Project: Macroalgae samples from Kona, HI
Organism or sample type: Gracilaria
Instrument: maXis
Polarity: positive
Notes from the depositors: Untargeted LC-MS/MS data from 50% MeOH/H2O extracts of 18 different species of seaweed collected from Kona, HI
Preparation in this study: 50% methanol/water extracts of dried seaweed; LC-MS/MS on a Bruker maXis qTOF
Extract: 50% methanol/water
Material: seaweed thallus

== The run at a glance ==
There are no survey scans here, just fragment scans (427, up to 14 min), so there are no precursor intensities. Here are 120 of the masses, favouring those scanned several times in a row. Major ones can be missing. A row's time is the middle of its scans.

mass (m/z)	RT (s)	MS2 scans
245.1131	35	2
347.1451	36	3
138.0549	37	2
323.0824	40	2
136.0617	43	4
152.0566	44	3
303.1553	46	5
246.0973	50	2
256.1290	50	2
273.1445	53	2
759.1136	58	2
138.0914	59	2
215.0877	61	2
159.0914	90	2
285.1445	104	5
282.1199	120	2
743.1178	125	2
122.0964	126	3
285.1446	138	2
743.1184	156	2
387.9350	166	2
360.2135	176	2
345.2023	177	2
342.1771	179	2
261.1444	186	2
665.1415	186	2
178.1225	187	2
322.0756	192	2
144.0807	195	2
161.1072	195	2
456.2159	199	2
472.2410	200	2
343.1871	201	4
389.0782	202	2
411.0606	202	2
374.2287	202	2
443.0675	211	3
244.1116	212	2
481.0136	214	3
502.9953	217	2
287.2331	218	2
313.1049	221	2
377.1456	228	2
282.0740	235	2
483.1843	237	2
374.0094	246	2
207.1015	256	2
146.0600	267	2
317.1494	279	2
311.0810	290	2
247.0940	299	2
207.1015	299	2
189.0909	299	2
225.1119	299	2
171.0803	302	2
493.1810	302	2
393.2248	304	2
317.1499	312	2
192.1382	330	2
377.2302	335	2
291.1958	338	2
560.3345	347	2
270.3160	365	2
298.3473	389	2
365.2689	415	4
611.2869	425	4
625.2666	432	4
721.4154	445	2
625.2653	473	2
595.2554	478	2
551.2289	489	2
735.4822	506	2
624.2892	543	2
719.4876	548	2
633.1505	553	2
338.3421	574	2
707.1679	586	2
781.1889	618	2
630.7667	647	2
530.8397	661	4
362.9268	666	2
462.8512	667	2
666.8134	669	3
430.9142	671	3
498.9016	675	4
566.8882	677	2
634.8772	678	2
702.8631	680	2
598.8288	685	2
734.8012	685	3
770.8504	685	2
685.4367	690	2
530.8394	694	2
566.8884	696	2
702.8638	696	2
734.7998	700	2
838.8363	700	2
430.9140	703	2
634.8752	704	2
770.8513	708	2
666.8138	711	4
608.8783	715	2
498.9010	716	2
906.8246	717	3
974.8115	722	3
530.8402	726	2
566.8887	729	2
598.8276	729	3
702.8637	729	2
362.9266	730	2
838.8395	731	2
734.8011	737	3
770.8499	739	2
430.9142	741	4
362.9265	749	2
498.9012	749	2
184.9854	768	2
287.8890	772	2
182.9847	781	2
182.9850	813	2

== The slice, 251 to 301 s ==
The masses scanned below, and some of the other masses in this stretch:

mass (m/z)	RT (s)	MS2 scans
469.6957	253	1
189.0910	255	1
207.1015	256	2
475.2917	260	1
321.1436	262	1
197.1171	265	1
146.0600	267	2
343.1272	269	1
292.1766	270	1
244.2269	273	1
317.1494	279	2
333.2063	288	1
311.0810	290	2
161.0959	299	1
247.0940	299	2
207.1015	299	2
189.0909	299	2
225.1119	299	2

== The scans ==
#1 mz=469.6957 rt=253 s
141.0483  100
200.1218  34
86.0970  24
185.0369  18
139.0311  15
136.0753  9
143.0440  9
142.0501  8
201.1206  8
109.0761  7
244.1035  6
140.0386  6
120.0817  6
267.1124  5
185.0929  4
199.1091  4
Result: Fragments with one fitting formula: 136.0753 C8H10NO+, 109.0761 C6H9N2+, 86.0970 C5H12N+. Possible markers: 86.0970 (leucine or isoleucine immonium).

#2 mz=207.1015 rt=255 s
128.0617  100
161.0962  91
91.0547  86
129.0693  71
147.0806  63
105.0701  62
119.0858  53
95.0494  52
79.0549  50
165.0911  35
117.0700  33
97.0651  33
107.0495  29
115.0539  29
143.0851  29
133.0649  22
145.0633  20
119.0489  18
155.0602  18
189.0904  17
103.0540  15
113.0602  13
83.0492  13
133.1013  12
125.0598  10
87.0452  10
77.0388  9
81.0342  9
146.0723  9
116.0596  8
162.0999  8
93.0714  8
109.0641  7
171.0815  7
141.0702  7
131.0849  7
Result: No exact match. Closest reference: acremine A, CC(C)(O)C=CC1=CC(=O)C(C)(O)CC1O ([M+H-H2O]+ 209.1172), shifted by -2.0157 (-H2). That gives C12H15O3+. The formula is firmer than the structure.
Assigned peaks:
  77.0388 = C6H5+
  79.0549 = C6H7+
  91.0547 = C7H7+
  95.0494 = C6H7O+
  103.0540 = C8H7+
  105.0701 = C8H9+
  107.0495 = C7H7O+
  109.0641 = C7H9O+
  115.0539 = C9H7+
  117.0700 = C9H9+
  119.0489 = C8H7O+
  119.0858 = C9H11+
  128.0617 = C10H8+•
  129.0693 = C10H9+
  131.0849 = C10H11+
  133.0649 = C9H9O+
  133.1013 = C10H13+
  141.0702 = C11H9+
  143.0851 = C11H11+
  147.0806 = C10H11O+
  161.0962 = C11H13O+
  189.0904 = C12H13O2+

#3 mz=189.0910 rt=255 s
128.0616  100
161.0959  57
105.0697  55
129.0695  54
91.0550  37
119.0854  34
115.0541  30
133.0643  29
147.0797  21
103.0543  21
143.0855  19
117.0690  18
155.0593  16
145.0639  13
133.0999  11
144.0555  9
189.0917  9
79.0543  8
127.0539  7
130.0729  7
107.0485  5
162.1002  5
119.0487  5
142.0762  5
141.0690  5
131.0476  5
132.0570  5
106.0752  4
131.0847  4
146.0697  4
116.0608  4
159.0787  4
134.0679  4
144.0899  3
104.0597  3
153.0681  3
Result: Composition C12H13O2+; not identified further.
Assigned peaks:
  79.0543 = C6H7+
  91.0550 = C7H7+
  103.0543 = C8H7+
  105.0697 = C8H9+
  107.0485 = C7H7O+
  115.0541 = C9H7+
  117.0690 = C9H9+
  119.0487 = C8H7O+
  119.0854 = C9H11+
  127.0539 = C10H7+
  128.0616 = C10H8+•
  129.0695 = C10H9+
  133.0643 = C9H9O+
  141.0690 = C11H9+
  143.0855 = C11H11+
  145.0639 = C10H9O+
  147.0797 = C10H11O+
  161.0959 = C11H13O+
  189.0917 = C12H13O2+ (precursor)

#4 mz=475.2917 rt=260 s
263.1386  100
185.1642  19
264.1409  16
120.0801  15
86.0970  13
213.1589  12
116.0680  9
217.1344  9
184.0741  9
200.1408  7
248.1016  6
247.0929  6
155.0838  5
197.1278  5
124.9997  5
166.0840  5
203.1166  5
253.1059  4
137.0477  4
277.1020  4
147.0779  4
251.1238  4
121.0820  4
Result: Tentative composition C25H39N4O5+.
Assigned peaks:
  86.0970 = C5H12N+
  120.0801 = C8H10N+
  185.1642 = C10H21N2O+
  197.1278 = C10H17N2O2+
  213.1589 = C11H21N2O2+
  217.1344 = C13H17N2O+
  263.1386 = C14H19N2O3+

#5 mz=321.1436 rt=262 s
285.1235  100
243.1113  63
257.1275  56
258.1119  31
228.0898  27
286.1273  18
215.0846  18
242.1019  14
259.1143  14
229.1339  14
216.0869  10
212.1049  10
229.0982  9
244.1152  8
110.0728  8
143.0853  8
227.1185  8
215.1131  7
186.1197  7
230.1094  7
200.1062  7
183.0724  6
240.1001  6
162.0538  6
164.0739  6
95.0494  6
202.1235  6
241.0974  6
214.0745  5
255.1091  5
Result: Tentative composition C16H21N2O5+. The call may need more than this one scan.
Chance of each structure for C16H20N2O5 [M+H]+:
  NC(Cc1cn(C2CC(O)C(CO)O2)c2ccccc12)C(=O)O (in silico) (0.12)
  none of these (0.88)
Assigned peaks:
  95.0494 = C6H7O+
  143.0853 = C11H11+
  200.1062 = C13H14NO+
  202.1235 = C13H16NO+
  216.0869 = C9H14NO5+
  227.1185 = C14H15N2O+
  228.0898 = C13H12N2O2+•
  229.1339 = C14H17N2O+
  241.0974 = C14H13N2O2+
  242.1019 = C11H16NO5+
  257.1275 = C15H17N2O2+
  258.1119 = C15H16NO3+
  285.1235 = C16H17N2O3+

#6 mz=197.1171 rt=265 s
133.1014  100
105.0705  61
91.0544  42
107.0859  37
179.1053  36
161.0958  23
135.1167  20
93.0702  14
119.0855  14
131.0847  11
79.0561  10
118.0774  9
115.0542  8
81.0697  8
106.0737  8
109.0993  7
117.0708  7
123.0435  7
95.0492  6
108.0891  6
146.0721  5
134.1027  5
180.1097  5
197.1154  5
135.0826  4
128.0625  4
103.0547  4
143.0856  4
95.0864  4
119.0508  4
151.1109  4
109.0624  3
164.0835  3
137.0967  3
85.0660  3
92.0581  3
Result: Loliolide, C11H16O3, [M+H]+, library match (level 2). SMILES CC1(C)CC(O)CC2(C)OC(=O)C=C12.
Assigned peaks:
  81.0697 = C6H9+
  91.0544 = C7H7+
  93.0702 = C7H9+
  95.0492 = C6H7O+
  95.0864 = C7H11+
  103.0547 = C8H7+
  105.0705 = C8H9+
  107.0859 = C8H11+
  115.0542 = C9H7+
  119.0855 = C9H11+
  123.0435 = C7H7O2+
  131.0847 = C10H11+
  133.1014 = C10H13+
  135.1167 = C10H15+
  137.0967 = C9H13O+
  143.0856 = C11H11+
  151.1109 = C10H15O+
  161.0958 = C11H13O+
  197.1154 = C11H17O3+ (precursor)

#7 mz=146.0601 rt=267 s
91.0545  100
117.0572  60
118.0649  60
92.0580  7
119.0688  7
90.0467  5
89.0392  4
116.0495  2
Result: Composition C9H8NO+; not identified further.
Assigned peaks:
  91.0545 = C7H7+
  117.0572 = C8H7N+•
  118.0649 = C8H8N+

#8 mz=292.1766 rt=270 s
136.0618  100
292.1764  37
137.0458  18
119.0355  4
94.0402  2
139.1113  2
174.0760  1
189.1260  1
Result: Ranked ion formulas (unconfirmed): C14H22N5O2+ 0.70. The first would be C14H21N5O2 as [M+H]+. Assuming C14H22N5O2+: peaks explained: 137.0458 C5H5N4O+, 136.0618 C5H6N5+, 119.0355 C5H3N4+.

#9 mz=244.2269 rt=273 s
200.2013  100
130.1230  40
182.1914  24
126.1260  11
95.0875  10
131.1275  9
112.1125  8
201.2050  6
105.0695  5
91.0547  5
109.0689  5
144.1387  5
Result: Ion C14H30NO2+, likely [M+H]+ of C14H29NO2; structure open.
Assigned peaks:
  91.0547 = C7H7+
  105.0695 = C8H9+
  112.1125 = C7H14N+
  130.1230 = C7H16NO+
  144.1387 = C8H18NO+
  200.2013 = C12H26NO+

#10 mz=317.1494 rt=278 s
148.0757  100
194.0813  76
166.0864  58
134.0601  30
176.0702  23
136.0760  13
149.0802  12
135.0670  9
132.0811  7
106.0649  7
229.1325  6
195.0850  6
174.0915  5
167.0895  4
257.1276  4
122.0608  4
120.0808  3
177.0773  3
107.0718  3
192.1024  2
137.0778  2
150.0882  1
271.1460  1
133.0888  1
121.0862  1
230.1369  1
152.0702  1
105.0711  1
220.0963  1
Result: Ion C17H21N2O4+, likely [M+H]+ of C17H20N2O4; structure open.
Chance of each structure for C17H20N2O4 [M+H]+:
  Cc1c(C=O)[nH]c(Cc2[nH]c(C=O)c(C)c2CCC(=O)O)c1C (in silico) (0.13)
  Cc1c(C=O)[nH]c(Cc2[nH]c(C=O)c(CCC(=O)O)c2C)c1C (in silico) (0.03)
  none of these (0.84)
Assigned peaks:
  106.0649 = C7H8N+
  132.0811 = C9H10N+
  134.0601 = C8H8NO+
  136.0760 = C8H10NO+
  148.0757 = C9H10NO+
  166.0864 = C9H12NO2+
  174.0915 = C11H12NO+
  176.0702 = C10H10NO2+
  194.0813 = C10H12NO3+
  229.1325 = C14H17N2O+
  257.1276 = C15H17N2O2+

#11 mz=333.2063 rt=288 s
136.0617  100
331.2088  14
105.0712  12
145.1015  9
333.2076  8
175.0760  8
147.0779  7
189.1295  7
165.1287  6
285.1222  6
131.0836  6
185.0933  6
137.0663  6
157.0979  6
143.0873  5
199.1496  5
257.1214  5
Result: Composition C20H29O4+; not identified further. This scan alone may not settle the call. Some main peaks are unassigned, so the spectrum may be mixed.

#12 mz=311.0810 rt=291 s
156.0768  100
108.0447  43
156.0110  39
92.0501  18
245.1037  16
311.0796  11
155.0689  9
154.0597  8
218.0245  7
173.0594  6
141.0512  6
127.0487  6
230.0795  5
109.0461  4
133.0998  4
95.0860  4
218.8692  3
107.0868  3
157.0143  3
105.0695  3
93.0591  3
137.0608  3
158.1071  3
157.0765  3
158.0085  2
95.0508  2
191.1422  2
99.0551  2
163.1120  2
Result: Likely Sulfadimethoxine, COc1cc(NS(=O)(=O)c2ccc(N)cc2)nc(OC)n1 (C12H14N4O4S, [M+H]+).
Chance of each structure for C12H14N4O4S [M+H]+:
  Sulfadimethoxine, COc1cc(NS(=O)(=O)c2ccc(N)cc2)nc(OC)n1 (0.78)
  sulphamoprine, COc1cc(OC)nc(NS(=O)(=O)c2ccc(N)cc2)n1 (0.09)
  Sulfadoxine, COc1ncnc(NS(=O)(=O)c2ccc(N)cc2)c1OC (0.05)
  none of these (0.08)
Assigned peaks:
  92.0501 = C6H6N+ from *c1ccc(N)cc1
  108.0447 = C6H6NO+
  156.0110 = C6H6NO2S+ from *S(=O)(=O)c1ccc(N)cc1
  156.0768 = C6H10N3O2+ from *Nc1cc(OC)nc(OC)n1
  245.1037 = C12H13N4O2+
  311.0796 = C12H15N4O4S+ (precursor)

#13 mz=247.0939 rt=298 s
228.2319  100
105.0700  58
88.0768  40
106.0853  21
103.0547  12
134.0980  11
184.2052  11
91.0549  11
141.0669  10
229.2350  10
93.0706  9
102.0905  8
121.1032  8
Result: Composition C12H16NaO4+; not identified further. Another ion of the same compound would help confirm this.

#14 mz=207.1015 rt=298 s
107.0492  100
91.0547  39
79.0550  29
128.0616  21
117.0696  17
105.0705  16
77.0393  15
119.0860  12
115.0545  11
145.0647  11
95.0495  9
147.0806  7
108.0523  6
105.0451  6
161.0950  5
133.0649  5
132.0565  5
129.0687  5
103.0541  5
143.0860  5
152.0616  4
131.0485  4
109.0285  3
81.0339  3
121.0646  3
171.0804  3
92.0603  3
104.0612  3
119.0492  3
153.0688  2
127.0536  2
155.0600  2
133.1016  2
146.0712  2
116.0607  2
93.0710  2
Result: Composition C12H15O3+; not identified further.
Assigned peaks:
  77.0393 = C6H5+
  79.0550 = C6H7+
  91.0547 = C7H7+
  95.0495 = C6H7O+
  103.0541 = C8H7+
  105.0705 = C8H9+
  107.0492 = C7H7O+
  115.0545 = C9H7+
  117.0696 = C9H9+
  119.0860 = C9H11+
  128.0616 = C10H8+•
  133.0649 = C9H9O+
  143.0860 = C11H11+
  145.0647 = C10H9O+
  147.0806 = C10H11O+

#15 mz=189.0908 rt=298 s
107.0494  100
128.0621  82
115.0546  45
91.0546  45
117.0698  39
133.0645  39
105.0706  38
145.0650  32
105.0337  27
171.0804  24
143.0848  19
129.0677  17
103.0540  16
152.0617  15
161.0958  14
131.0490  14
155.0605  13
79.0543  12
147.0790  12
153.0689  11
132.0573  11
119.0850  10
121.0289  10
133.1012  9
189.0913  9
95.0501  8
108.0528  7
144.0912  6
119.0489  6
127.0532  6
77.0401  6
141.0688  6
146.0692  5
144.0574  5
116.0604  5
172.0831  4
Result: Composition C12H13O2+; not identified further.
Assigned peaks:
  79.0543 = C6H7+
  91.0546 = C7H7+
  95.0501 = C6H7O+
  103.0540 = C8H7+
  105.0337 = C7H5O+
  105.0706 = C8H9+
  107.0494 = C7H7O+
  115.0546 = C9H7+
  117.0698 = C9H9+
  119.0489 = C8H7O+
  119.0850 = C9H11+
  121.0289 = C7H5O2+
  127.0532 = C10H7+
  128.0621 = C10H8+•
  131.0490 = C9H7O+
  132.0573 = C9H8O+•
  133.0645 = C9H9O+
  133.1012 = C10H13+
  141.0688 = C11H9+
  143.0848 = C11H11+
  145.0650 = C10H9O+
  152.0617 = C12H8+•
  153.0689 = C12H9+
  161.0958 = C11H13O+
  171.0804 = C12H11O+
  189.0913 = C12H13O2+ (precursor)

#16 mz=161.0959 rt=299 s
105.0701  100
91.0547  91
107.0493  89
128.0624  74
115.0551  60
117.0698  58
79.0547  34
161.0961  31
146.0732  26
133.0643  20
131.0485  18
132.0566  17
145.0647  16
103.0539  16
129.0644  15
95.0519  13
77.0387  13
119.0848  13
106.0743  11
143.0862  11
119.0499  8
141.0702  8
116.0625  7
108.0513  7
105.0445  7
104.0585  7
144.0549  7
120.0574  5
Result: Composition C11H13O+; not identified further.
Assigned peaks:
  77.0387 = C6H5+
  79.0547 = C6H7+
  91.0547 = C7H7+
  103.0539 = C8H7+
  105.0701 = C8H9+
  107.0493 = C7H7O+
  115.0551 = C9H7+
  117.0698 = C9H9+
  119.0499 = C8H7O+
  119.0848 = C9H11+
  128.0624 = C10H8+•
  131.0485 = C9H7O+
  132.0566 = C9H8O+•
  133.0643 = C9H9O+
  143.0862 = C11H11+
  145.0647 = C10H9O+
  146.0732 = C10H10O+•
  161.0961 = C11H13O+ (precursor)

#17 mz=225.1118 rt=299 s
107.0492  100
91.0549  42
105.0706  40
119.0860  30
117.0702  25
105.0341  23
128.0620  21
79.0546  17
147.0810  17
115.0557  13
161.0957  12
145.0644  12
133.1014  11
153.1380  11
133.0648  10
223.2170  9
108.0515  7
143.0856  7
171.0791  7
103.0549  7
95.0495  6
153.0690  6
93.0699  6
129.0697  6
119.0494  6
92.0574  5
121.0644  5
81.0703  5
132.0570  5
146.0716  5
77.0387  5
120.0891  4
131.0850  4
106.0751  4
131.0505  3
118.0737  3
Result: Ion C12H17O4+, likely [M+H]+ of C12H16O4; structure open.
Assigned peaks:
  77.0387 = C6H5+
  79.0546 = C6H7+
  81.0703 = C6H9+
  91.0549 = C7H7+
  93.0699 = C7H9+
  95.0495 = C6H7O+
  103.0549 = C8H7+
  105.0341 = C7H5O+
  105.0706 = C8H9+
  107.0492 = C7H7O+
  117.0702 = C9H9+
  119.0494 = C8H7O+
  119.0860 = C9H11+
  121.0644 = C8H9O+
  128.0620 = C10H8+•
  129.0697 = C10H9+
  133.0648 = C9H9O+
  133.1014 = C10H13+
  143.0856 = C11H11+
  145.0644 = C10H9O+
  147.0810 = C10H11O+
  153.0690 = C12H9+
  161.0957 = C11H13O+

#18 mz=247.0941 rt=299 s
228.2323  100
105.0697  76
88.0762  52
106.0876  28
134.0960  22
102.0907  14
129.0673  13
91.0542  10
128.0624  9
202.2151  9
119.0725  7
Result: Appears at about the same time as scan 17, and the two masses fit one molecule, C12H16O4, as [M+H]+ there and [M+Na]+ here. The ion is then C12H16NaO4+.

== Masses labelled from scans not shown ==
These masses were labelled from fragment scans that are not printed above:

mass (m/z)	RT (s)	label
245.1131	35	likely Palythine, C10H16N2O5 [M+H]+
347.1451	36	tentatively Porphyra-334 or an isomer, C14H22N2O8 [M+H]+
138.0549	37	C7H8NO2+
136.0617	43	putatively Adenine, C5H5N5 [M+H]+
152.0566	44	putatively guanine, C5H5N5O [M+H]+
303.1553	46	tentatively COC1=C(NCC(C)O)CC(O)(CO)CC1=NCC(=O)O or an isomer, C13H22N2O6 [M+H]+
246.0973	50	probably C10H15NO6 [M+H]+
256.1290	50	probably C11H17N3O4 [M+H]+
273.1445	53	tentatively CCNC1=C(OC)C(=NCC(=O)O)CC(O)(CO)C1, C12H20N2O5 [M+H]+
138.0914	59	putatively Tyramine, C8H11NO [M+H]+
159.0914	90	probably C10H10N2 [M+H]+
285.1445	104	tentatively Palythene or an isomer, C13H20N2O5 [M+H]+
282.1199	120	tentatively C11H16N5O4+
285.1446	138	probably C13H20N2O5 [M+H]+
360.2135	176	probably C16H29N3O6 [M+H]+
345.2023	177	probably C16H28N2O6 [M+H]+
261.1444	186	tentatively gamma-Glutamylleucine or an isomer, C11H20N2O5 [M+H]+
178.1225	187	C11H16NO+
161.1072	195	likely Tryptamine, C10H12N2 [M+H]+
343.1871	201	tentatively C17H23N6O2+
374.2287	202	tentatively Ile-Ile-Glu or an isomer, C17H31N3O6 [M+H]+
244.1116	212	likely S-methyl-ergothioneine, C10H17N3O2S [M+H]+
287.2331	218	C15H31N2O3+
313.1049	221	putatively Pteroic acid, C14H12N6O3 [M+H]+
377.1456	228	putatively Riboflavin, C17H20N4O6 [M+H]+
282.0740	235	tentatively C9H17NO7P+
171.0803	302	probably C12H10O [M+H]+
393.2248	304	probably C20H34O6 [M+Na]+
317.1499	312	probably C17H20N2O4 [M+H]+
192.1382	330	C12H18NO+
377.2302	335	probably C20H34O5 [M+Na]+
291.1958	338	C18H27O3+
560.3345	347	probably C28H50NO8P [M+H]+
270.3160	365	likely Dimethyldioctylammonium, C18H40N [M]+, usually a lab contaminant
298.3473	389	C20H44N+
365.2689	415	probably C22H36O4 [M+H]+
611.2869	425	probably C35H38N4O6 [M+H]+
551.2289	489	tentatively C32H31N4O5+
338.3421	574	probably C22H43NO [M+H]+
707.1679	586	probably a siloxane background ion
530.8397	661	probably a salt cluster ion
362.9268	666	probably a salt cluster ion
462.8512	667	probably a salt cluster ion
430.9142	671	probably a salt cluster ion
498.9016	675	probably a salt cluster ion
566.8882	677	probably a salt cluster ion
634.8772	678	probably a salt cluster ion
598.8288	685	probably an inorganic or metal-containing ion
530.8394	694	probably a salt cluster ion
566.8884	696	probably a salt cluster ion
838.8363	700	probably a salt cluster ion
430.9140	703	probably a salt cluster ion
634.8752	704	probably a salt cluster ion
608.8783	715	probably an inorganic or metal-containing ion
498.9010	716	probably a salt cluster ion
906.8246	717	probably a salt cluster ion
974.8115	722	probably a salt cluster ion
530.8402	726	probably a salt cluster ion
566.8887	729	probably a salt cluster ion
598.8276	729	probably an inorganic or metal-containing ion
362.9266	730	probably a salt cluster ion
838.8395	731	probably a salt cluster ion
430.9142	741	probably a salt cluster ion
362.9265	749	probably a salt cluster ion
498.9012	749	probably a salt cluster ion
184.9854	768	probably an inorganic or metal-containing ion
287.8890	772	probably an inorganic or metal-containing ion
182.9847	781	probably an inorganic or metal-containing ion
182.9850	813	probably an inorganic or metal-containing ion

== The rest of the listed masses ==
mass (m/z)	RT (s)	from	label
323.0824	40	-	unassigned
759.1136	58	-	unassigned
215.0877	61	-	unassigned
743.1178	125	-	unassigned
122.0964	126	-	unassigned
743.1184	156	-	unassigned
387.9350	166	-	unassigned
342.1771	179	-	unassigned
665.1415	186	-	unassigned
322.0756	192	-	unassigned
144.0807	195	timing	probably [M+H-NH3]+ of the molecule that gives 161.1072 (likely Tryptamine)
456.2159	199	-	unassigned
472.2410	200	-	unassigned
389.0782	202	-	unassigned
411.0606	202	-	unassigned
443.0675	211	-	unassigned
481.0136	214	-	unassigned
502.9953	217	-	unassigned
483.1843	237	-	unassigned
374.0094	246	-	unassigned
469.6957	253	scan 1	unassigned
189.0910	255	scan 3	C12H13O2+
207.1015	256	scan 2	C12H15O3+
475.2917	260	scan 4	tentatively C25H39N4O5+
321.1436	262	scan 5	tentatively C16H21N2O5+
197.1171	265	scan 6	putatively Loliolide, C11H16O3 [M+H]+
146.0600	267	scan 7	C9H8NO+
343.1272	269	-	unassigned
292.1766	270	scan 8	unassigned
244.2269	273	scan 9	probably C14H29NO2 [M+H]+
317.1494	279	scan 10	probably C17H20N2O4 [M+H]+
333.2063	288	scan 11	probably C20H29O4+ (the spectrum may be mixed)
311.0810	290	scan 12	likely Sulfadimethoxine, C12H14N4O4S [M+H]+, often an added standard
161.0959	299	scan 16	C11H13O+
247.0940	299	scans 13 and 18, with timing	probably [M+Na]+ of the molecule that gives 225.1119 (C12H16O4)
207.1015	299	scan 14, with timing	probably [M+H-H2O]+ of the molecule that gives 225.1119 (C12H16O4)
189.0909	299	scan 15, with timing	probably [M+H-2H2O]+ of the molecule that gives 225.1119 (C12H16O4)
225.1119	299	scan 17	probably C12H16O4 [M+H]+
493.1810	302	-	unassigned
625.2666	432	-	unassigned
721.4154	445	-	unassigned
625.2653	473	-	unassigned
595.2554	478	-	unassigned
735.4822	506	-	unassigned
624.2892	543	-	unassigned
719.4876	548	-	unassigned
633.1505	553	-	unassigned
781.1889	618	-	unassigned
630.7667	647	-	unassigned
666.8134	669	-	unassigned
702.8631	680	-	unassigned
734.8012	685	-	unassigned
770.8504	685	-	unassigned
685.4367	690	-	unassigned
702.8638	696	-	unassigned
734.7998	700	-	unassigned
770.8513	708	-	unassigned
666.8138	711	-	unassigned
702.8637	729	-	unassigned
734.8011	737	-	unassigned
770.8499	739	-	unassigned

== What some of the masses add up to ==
- At 195 s, 2 masses probably come from one molecule, likely Tryptamine (C10H12N2): 161.1072 [M+H]+ and 144.0807 [M+H-NH3]+.
- At 299 s, 4 masses probably come from one molecule, C12H16O4: 225.1119 [M+H]+, 247.0940 [M+Na]+, 207.1015 [M+H-H2O]+ and 189.0909 [M+H-2H2O]+.